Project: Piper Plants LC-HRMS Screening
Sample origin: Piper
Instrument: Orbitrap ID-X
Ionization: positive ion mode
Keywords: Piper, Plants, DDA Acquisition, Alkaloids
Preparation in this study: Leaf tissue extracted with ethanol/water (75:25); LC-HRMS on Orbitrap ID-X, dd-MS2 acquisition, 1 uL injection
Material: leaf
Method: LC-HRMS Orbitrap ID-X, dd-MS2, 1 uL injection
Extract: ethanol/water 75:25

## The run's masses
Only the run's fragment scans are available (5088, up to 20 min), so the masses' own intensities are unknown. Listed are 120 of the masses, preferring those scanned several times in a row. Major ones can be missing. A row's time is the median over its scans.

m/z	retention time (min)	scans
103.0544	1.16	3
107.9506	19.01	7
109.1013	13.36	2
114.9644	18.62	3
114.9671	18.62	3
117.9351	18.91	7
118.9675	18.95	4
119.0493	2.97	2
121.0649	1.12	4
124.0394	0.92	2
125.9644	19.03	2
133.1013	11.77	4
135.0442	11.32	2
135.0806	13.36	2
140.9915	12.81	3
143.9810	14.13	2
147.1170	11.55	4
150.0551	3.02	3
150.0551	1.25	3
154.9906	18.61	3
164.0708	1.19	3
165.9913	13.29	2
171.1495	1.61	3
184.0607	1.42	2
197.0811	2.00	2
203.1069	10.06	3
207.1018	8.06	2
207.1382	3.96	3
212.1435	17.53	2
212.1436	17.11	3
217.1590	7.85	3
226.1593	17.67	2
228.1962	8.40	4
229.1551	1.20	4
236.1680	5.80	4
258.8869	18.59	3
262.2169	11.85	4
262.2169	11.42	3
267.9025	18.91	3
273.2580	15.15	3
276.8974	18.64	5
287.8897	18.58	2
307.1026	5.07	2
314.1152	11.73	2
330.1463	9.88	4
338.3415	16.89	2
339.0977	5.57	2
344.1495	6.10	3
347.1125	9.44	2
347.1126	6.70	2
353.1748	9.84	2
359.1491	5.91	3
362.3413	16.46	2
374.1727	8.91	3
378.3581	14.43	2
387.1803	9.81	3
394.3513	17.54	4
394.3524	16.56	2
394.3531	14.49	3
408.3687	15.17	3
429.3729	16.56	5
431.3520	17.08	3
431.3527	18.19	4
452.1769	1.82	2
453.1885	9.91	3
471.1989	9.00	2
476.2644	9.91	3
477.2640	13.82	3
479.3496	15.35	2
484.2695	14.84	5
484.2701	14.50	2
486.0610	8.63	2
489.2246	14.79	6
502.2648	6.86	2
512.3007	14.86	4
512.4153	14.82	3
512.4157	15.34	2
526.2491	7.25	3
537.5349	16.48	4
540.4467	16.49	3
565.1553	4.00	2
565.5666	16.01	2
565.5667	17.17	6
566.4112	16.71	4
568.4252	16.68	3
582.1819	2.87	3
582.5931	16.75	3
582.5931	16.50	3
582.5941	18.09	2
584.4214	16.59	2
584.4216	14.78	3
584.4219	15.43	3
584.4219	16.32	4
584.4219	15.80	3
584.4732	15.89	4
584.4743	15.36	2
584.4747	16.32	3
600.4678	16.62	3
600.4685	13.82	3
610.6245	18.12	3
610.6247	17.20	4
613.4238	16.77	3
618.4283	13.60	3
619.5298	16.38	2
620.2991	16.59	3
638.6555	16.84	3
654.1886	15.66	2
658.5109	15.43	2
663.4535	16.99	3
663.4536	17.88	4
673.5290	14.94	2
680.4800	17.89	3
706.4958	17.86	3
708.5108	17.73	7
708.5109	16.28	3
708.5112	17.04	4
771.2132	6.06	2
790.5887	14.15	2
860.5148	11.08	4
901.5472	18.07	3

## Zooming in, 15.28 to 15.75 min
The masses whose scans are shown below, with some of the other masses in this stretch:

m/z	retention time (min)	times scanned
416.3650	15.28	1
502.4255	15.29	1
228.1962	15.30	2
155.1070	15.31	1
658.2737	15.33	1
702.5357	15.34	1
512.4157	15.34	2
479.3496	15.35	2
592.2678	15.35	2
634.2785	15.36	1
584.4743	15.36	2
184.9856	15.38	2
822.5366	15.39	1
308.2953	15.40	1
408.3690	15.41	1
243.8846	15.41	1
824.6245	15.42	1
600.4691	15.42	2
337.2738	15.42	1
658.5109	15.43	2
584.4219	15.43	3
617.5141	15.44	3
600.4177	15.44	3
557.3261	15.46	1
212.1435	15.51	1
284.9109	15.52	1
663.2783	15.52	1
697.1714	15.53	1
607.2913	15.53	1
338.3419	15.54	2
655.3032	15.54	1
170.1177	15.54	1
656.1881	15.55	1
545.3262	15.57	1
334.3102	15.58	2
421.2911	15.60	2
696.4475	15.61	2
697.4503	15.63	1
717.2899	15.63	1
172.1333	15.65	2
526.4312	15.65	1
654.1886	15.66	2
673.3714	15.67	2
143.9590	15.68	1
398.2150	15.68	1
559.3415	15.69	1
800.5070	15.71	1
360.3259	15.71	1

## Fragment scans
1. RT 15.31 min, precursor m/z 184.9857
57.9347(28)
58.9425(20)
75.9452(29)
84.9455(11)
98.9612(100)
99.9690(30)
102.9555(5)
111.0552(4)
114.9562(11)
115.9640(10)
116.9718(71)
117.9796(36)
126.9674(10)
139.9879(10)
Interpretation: Likely inorganic or metal-containing ion. Estimated probability 0.80.

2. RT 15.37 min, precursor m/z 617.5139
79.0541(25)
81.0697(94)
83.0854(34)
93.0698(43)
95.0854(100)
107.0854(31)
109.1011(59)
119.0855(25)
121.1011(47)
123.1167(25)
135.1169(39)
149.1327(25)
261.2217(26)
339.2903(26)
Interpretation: Best ion formula, uncertain: C39H69O5+. Estimated probability 0.70.
Annotated peaks: 79.0541 C6H7+ | 81.0697 C6H9+ | 83.0854 C6H11+ | 93.0698 C7H9+ | 95.0854 C7H11+ | 107.0854 C8H11+ | 109.1011 C8H13+ | 119.0855 C9H11+ | 121.1011 C9H13+ | 123.1167 C9H15+ | 135.1169 C10H15+ | 149.1327 C11H17+ | 261.2217 C18H29O+

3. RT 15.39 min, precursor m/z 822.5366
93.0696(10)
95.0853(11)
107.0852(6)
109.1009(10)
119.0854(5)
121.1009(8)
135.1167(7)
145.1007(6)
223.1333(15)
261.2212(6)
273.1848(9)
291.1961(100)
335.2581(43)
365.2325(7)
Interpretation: C45H76NO12+; most likely C45H72O12 as [M+NH4]+. No structure assigned. Estimated probability 0.74.
Annotated peaks: 93.0696 C7H9+ | 95.0853 C7H11+ | 107.0852 C8H11+ | 109.1009 C8H13+ | 119.0854 C9H11+ | 121.1009 C9H13+ | 135.1167 C10H15+ | 145.1007 C11H13+ | 223.1333 C13H19O3+ | 261.2212 C18H29O+ | 273.1848 C18H25O2+ | 291.1961 C18H27O3+ | 335.2581 C21H35O3+ | 365.2325 C21H33O5+

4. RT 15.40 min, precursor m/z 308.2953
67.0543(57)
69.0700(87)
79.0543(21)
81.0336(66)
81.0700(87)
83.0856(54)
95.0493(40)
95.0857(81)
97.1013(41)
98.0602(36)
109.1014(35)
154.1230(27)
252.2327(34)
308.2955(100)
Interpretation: Likely the lipid FA 16:2 amide of isobutylamine (C20H37NO, [M+H]+). Estimated probability 0.89.
Annotated peaks: 67.0543 C5H7+ | 69.0700 C5H9+ | 79.0543 C6H7+ | 81.0336 C5H5O+ | 81.0700 C6H9+ | 83.0856 C6H11+ | 95.0493 C6H7O+ | 95.0857 C7H11+ | 97.1013 C7H13+ | 98.0602 C5H8NO+ | 109.1014 C8H13+ | 154.1230 C9H16NO+ | 252.2327 C16H30NO+ | 308.2955 precursor

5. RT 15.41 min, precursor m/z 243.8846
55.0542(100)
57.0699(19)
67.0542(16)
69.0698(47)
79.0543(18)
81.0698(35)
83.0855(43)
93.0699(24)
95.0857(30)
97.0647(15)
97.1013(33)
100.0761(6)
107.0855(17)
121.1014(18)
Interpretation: No annotation.

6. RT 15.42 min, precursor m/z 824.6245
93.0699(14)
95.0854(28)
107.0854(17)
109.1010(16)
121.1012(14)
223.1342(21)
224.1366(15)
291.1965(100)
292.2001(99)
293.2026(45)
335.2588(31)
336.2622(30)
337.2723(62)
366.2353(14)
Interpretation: Low-mass fragments fit 121.1012 C9H13+, 109.1010 C8H13+, 107.0854 C8H11+, 95.0854 C7H11+, 93.0699 C7H9+.

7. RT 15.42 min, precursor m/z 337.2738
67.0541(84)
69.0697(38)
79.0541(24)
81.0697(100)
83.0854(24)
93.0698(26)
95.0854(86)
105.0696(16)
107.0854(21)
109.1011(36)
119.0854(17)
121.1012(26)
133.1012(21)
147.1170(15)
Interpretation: The ion is C21H37O3+. Estimated probability 1.00.
Annotated peaks: 67.0541 C5H7+ | 69.0697 C5H9+ | 79.0541 C6H7+ | 81.0697 C6H9+ | 83.0854 C6H11+ | 93.0698 C7H9+ | 95.0854 C7H11+ | 105.0696 C8H9+ | 107.0854 C8H11+ | 109.1011 C8H13+ | 119.0854 C9H11+ | 121.1012 C9H13+ | 133.1012 C10H13+ | 147.1170 C11H15+

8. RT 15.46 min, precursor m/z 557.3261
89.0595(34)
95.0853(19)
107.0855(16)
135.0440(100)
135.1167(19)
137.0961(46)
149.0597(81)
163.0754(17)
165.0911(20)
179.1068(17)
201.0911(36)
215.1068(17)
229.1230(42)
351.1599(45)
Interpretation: Low-mass fragments fit 165.0911 C10H13O2+, 137.0961 C9H13O+, 135.1167 C10H15+, 107.0855 C8H11+, 95.0853 C7H11+, 89.0595 C4H9O2+.

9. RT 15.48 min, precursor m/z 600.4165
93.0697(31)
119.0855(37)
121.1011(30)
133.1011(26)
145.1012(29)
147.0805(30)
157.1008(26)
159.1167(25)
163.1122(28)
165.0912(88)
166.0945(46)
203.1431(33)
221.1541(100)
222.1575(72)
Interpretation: Low-mass fragments fit 165.0912 C10H13O2+, 159.1167 C12H15+, 157.1008 C12H13+, 145.1012 C11H13+, 133.1011 C10H13+, 121.1011 C9H13+, 119.0855 C9H11+, 93.0697 C7H9+.

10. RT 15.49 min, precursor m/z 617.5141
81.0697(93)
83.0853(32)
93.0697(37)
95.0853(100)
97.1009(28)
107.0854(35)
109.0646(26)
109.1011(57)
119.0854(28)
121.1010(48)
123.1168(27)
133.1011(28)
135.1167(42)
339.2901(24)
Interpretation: Best ion formula, uncertain: C39H69O5+. Estimated probability 0.70.
Annotated peaks: 81.0697 C6H9+ | 83.0853 C6H11+ | 93.0697 C7H9+ | 95.0853 C7H11+ | 97.1009 C7H13+ | 107.0854 C8H11+ | 109.0646 C7H9O+ | 109.1011 C8H13+ | 119.0854 C9H11+ | 121.1010 C9H13+ | 123.1168 C9H15+ | 133.1011 C10H13+ | 135.1167 C10H15+ | 339.2901 C21H39O3+

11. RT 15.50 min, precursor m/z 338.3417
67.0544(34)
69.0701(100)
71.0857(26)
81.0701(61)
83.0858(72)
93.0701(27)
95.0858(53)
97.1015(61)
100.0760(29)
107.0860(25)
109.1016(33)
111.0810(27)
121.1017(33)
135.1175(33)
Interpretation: Likely the lipid FA 22:1 amide (C22H43NO, [M+H]+). Estimated probability 0.83.
Annotated peaks: 67.0544 C5H7+ | 69.0701 C5H9+ | 71.0857 C5H11+ | 81.0701 C6H9+ | 83.0858 C6H11+ | 93.0701 C7H9+ | 95.0858 C7H11+ | 97.1015 C7H13+ | 100.0760 C5H10NO+ | 107.0860 C8H11+ | 109.1016 C8H13+ | 111.0810 C7H11O+ | 121.1017 C9H13+ | 135.1175 C10H15+

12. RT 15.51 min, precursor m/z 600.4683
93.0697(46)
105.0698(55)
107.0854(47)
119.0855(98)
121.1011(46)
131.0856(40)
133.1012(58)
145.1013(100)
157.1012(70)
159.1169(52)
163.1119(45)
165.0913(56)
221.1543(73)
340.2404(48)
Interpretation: [M+NH4]+ of C30H62O10; a weak lead is Polidocanol, CCCCCCCCCCCCOCCOCCOCCOCCOCCOCCOCCOCCOCCO or something close to it. A better scan would help confirm this. Estimated probability 0.55.
Annotated peaks: 93.0697 C7H9+ | 105.0698 C8H9+ | 107.0854 C8H11+ | 119.0855 C9H11+ | 121.1011 C9H13+ | 131.0856 C10H11+ | 133.1012 C10H13+ | 145.1013 C11H13+ | 157.1012 C12H13+ | 159.1169 C12H15+ | 163.1119 C11H15O+ | 165.0913 C10H13O2+ | 221.1543 C14H21O2+

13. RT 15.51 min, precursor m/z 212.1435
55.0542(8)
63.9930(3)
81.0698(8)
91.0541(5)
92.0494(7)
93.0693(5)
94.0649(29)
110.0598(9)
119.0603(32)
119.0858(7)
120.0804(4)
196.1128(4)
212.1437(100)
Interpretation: Best ion formula, uncertain: C15H18N+. Estimated probability 0.70.
Annotated peaks: 55.0542 C4H7+ | 81.0698 C6H9+ | 91.0541 C7H7+ | 92.0494 C6H6N+ | 93.0693 C7H9+ | 94.0649 C6H8N+ | 119.0858 C9H11+ | 120.0804 C8H10N+ | 196.1128 C14H14N+ | 212.1437 precursor

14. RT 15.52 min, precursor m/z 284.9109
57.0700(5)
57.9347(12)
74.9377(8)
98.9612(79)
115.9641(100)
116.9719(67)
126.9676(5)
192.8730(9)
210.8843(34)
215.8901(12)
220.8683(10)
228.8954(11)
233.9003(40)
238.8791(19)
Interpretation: Likely inorganic or metal-containing ion. Estimated probability 0.80.

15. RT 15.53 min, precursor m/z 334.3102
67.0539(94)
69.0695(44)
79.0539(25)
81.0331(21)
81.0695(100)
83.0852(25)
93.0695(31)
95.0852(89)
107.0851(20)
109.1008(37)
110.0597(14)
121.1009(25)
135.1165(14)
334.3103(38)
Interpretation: The ion is C22H40NO+. Estimated probability 1.00. Class: Fatty Acyls.
Annotated peaks: 67.0539 C5H7+ | 69.0695 C5H9+ | 79.0539 C6H7+ | 81.0331 C5H5O+ | 81.0695 C6H9+ | 83.0852 C6H11+ | 93.0695 C7H9+ | 95.0852 C7H11+ | 107.0851 C8H11+ | 109.1008 C8H13+ | 110.0597 C6H8NO+ | 121.1009 C9H13+ | 135.1165 C10H15+ | 334.3103 precursor

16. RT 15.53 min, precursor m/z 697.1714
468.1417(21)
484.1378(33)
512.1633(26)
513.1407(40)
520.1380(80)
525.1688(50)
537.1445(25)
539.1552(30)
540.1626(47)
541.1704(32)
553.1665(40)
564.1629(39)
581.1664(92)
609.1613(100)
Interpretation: No annotation.

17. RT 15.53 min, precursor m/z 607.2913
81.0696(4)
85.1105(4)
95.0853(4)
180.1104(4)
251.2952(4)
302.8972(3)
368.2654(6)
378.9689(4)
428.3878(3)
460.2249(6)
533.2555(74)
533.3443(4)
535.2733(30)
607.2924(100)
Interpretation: Best ion formula, uncertain: C36H39N4O5+. Estimated probability 0.58.
Annotated peaks: 81.0696 C6H9+ | 95.0853 C7H11+ | 607.2924 precursor
Chance of each structure for C36H38N4O5 [M+H]+: 25% C=Cc1c(C)c2cc3[nH]c(c(C)c3C=C)c(=O)c3nc(cc4[nH]c(cc1[nH]2)c(C)c4CCC(=O)OC)C(CCC(=O)OC)=C3C | 75% something else

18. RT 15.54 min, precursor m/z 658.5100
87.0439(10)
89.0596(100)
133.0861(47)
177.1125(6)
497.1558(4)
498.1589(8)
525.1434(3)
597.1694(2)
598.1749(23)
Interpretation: Best ion formula, uncertain: C33H72NO11+. The call may need more than this one scan. Estimated probability 0.71.
Annotated peaks: 87.0439 C4H7O2+ | 89.0596 C4H9O2+ | 133.0861 C6H13O3+ | 177.1125 C8H17O4+
Chance of each structure for C33H68O11 [M+NH4]+: 14% C13-Alcohol-10-ethoxylate, CCCCCCCCCCCCCOCCOCCOCCOCCOCCOCCOCCOCCOCCOCCO | 86% something else

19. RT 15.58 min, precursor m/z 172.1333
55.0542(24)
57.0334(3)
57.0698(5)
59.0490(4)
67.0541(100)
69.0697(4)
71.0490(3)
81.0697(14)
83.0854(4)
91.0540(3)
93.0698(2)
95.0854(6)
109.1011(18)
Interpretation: The ion is C9H18NO2+. Estimated probability 0.99.
Annotated peaks: 55.0542 C4H7+ | 57.0698 C4H9+ | 59.0490 C3H7O+ | 67.0541 C5H7+ | 81.0697 C6H9+ | 83.0854 C6H11+ | 95.0854 C7H11+ | 109.1011 C8H13+

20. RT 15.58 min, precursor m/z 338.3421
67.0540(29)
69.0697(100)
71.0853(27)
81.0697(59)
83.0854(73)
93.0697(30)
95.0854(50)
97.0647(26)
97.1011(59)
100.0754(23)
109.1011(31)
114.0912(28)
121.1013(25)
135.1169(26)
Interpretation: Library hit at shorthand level: FA 22:1 amide | C22H43NO | [M+H]+.
Annotated peaks: 67.0540 C5H7+ | 69.0697 C5H9+ | 71.0853 C5H11+ | 81.0697 C6H9+ | 83.0854 C6H11+ | 93.0697 C7H9+ | 95.0854 C7H11+ | 97.0647 C6H9O+ | 97.1011 C7H13+ | 100.0754 C5H10NO+ | 109.1011 C8H13+ | 114.0912 C6H12NO+ | 121.1013 C9H13+ | 135.1169 C10H15+

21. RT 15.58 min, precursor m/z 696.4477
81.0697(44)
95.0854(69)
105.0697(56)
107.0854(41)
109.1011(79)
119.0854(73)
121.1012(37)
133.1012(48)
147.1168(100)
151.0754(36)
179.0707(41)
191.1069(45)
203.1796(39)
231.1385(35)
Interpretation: Best ion formula, uncertain: C41H62NO8+. Estimated probability 0.70.
Annotated peaks: 81.0697 C6H9+ | 95.0854 C7H11+ | 105.0697 C8H9+ | 107.0854 C8H11+ | 109.1011 C8H13+ | 119.0854 C9H11+ | 121.1012 C9H13+ | 133.1012 C10H13+ | 147.1168 C11H15+ | 151.0754 C9H11O2+ | 179.0707 C10H11O3+ | 191.1069 C12H15O2+ | 203.1796 C15H23+ | 231.1385 C15H19O2+

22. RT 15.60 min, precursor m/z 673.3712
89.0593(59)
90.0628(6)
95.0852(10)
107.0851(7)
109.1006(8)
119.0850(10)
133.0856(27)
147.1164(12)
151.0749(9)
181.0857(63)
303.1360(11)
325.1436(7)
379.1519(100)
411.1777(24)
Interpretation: Low-mass fragments fit 147.1164 C11H15+, 133.0856 C6H13O3+, 119.0850 C9H11+, 109.1006 C8H13+, 107.0851 C8H11+, 95.0852 C7H11+, 89.0593 C4H9O2+. Candidate ion formulas, none certain: C34H58O11P+ 0.31; C39H54NaO8+ 0.10.

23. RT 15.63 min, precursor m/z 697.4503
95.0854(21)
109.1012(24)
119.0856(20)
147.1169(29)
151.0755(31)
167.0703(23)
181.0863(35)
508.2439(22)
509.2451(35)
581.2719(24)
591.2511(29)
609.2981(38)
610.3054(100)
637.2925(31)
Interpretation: Low-mass fragments fit 167.0703 C9H11O3+, 151.0755 C9H11O2+, 147.1169 C11H15+, 119.0856 C9H11+, 109.1012 C8H13+, 95.0854 C7H11+.

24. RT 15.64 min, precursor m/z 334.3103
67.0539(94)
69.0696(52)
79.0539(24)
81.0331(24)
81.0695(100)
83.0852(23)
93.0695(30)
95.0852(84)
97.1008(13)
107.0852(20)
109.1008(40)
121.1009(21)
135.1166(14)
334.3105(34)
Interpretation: The ion is C22H40NO+. Estimated probability 1.00. Class: Fatty Acyls.
Annotated peaks: 67.0539 C5H7+ | 69.0696 C5H9+ | 79.0539 C6H7+ | 81.0331 C5H5O+ | 81.0695 C6H9+ | 83.0852 C6H11+ | 93.0695 C7H9+ | 95.0852 C7H11+ | 97.1008 C7H13+ | 107.0852 C8H11+ | 109.1008 C8H13+ | 121.1009 C9H13+ | 135.1166 C10H15+ | 334.3105 precursor

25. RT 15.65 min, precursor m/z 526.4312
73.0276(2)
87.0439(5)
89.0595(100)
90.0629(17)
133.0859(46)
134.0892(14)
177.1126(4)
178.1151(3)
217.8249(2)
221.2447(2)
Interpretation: C27H60NO8+; most likely C27H56O8 as [M+NH4]+. No structure assigned. Estimated probability 0.89.
Annotated peaks: 87.0439 C4H7O2+
Chance of each structure for C27H56O8 [M+NH4]+: 18% CCCCCCCCCCCCCOCCOCCOCCOCCOCCOCCOCCO | 6% CCCCCCCCCCCC(C)OCCOCCOCCOCCOCCOCCOCCO (in silico) | 76% something else

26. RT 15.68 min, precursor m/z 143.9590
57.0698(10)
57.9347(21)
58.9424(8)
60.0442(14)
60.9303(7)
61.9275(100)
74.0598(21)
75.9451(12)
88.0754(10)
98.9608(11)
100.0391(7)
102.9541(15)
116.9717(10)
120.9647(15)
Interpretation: Likely inorganic or metal-containing ion. Estimated probability 0.80.

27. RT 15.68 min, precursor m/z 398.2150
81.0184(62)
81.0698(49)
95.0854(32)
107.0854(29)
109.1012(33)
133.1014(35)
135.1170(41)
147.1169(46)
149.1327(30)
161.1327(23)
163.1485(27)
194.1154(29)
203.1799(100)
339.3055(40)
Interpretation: Low-mass fragments fit 163.1485 C12H19+, 161.1327 C12H17+, 149.1327 C11H17+, 147.1169 C11H15+, 135.1170 C10H15+, 133.1014 C10H13+, 109.1012 C8H13+, 107.0854 C8H11+, 95.0854 C7H11+, 81.0698 C6H9+. Candidate ion formulas, none certain: C18H31F3NO5+ 0.21.

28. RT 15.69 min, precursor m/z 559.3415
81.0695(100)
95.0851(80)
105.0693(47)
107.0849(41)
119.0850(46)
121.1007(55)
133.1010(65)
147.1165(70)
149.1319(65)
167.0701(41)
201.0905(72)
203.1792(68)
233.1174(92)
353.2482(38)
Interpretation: Candidate ion formulas, none certain: C36H47O5+ 0.62. If C36H47O5+: fragment formulas: 353.2482 C24H33O2+, 233.1174 C14H17O3+, 203.1792 C15H23+, 201.0905 C13H13O2+, 167.0701 C9H11O3+, 149.1319 C11H17+, 147.1165 C11H15+, 133.1010 C10H13+, 121.1007 C9H13+, 119.0850 C9H11+, 107.0849 C8H11+, 105.0693 C8H9+, 95.0851 C7H11+, 81.0695 C6H9+.

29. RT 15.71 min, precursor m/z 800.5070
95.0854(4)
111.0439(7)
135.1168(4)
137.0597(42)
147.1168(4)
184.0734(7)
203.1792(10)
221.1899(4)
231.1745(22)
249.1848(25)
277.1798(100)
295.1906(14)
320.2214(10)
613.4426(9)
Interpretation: Low-mass fragments fit 137.0597 C8H9O2+, 111.0439 C6H7O2+.

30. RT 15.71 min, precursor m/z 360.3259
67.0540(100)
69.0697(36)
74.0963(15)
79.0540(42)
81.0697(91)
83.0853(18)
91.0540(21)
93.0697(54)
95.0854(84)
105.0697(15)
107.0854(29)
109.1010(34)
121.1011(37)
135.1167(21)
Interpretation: Tentatively the lipid FA 20:4 amide of isobutylamine (C24H41NO, [M+H]+). Estimated probability 0.59.
Annotated peaks: 67.0540 C5H7+ | 69.0697 C5H9+ | 74.0963 C4H12N+ | 79.0540 C6H7+ | 81.0697 C6H9+ | 83.0853 C6H11+ | 91.0540 C7H7+ | 93.0697 C7H9+ | 95.0854 C7H11+ | 105.0697 C8H9+ | 107.0854 C8H11+ | 109.1010 C8H13+ | 121.1011 C9H13+ | 135.1167 C10H15+

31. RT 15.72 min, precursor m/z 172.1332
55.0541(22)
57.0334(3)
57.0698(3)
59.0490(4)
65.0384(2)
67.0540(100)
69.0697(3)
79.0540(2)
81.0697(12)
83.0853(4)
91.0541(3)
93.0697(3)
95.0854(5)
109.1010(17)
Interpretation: The ion is C9H18NO2+. Estimated probability 0.99.
Annotated peaks: 55.0541 C4H7+ | 67.0540 C5H7+ | 81.0697 C6H9+ | 95.0854 C7H11+ | 109.1010 C8H13+

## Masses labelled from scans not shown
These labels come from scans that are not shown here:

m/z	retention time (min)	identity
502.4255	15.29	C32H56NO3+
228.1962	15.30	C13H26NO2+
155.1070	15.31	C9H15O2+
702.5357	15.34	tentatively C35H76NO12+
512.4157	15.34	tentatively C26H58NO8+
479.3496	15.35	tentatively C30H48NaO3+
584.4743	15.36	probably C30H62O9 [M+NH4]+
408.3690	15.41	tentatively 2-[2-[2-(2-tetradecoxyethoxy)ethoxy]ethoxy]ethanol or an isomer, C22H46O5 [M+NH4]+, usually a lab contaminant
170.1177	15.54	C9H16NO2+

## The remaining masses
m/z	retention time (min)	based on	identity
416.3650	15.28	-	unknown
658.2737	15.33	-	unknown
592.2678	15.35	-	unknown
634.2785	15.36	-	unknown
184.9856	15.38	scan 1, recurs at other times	probably an inorganic or metal-containing ion (perhaps background, or a peak's tail)
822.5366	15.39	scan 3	probably C45H72O12 [M+NH4]+
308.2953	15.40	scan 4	likely FA 16:2 amide of isobutylamine, C20H37NO [M+H]+
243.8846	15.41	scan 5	unknown
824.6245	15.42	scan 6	unknown
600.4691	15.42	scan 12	tentatively Polidocanol or an isomer, C30H62O10 [M+NH4]+, usually a lab contaminant
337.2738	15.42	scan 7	C21H37O3+
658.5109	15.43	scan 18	tentatively C33H72NO11+
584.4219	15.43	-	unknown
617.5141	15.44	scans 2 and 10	tentatively C39H69O5+
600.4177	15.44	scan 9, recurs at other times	unknown (perhaps background, or a peak's tail)
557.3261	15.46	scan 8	unknown
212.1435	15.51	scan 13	tentatively C15H18N+
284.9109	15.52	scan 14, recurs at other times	probably an inorganic or metal-containing ion (perhaps background, or a peak's tail)
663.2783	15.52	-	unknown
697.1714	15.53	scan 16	unknown
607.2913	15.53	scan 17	tentatively C36H39N4O5+
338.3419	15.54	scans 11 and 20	likely FA 22:1 amide, C22H43NO [M+H]+, usually a lab contaminant
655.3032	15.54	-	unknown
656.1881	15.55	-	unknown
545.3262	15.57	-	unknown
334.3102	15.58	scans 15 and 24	C22H40NO+
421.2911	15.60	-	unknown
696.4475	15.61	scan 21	tentatively C41H62NO8+
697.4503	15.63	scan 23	unknown
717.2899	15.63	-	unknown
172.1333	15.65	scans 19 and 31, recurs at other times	C9H18NO2+ (perhaps background, or a peak's tail)
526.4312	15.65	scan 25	probably C27H56O8 [M+NH4]+
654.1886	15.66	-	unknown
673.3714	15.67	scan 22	unknown
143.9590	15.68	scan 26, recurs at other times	probably an inorganic or metal-containing ion (perhaps background, or a peak's tail)
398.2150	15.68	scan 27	unknown
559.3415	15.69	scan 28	unknown
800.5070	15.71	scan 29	unknown
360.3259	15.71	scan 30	tentatively FA 20:4 amide of isobutylamine, C24H41NO [M+H]+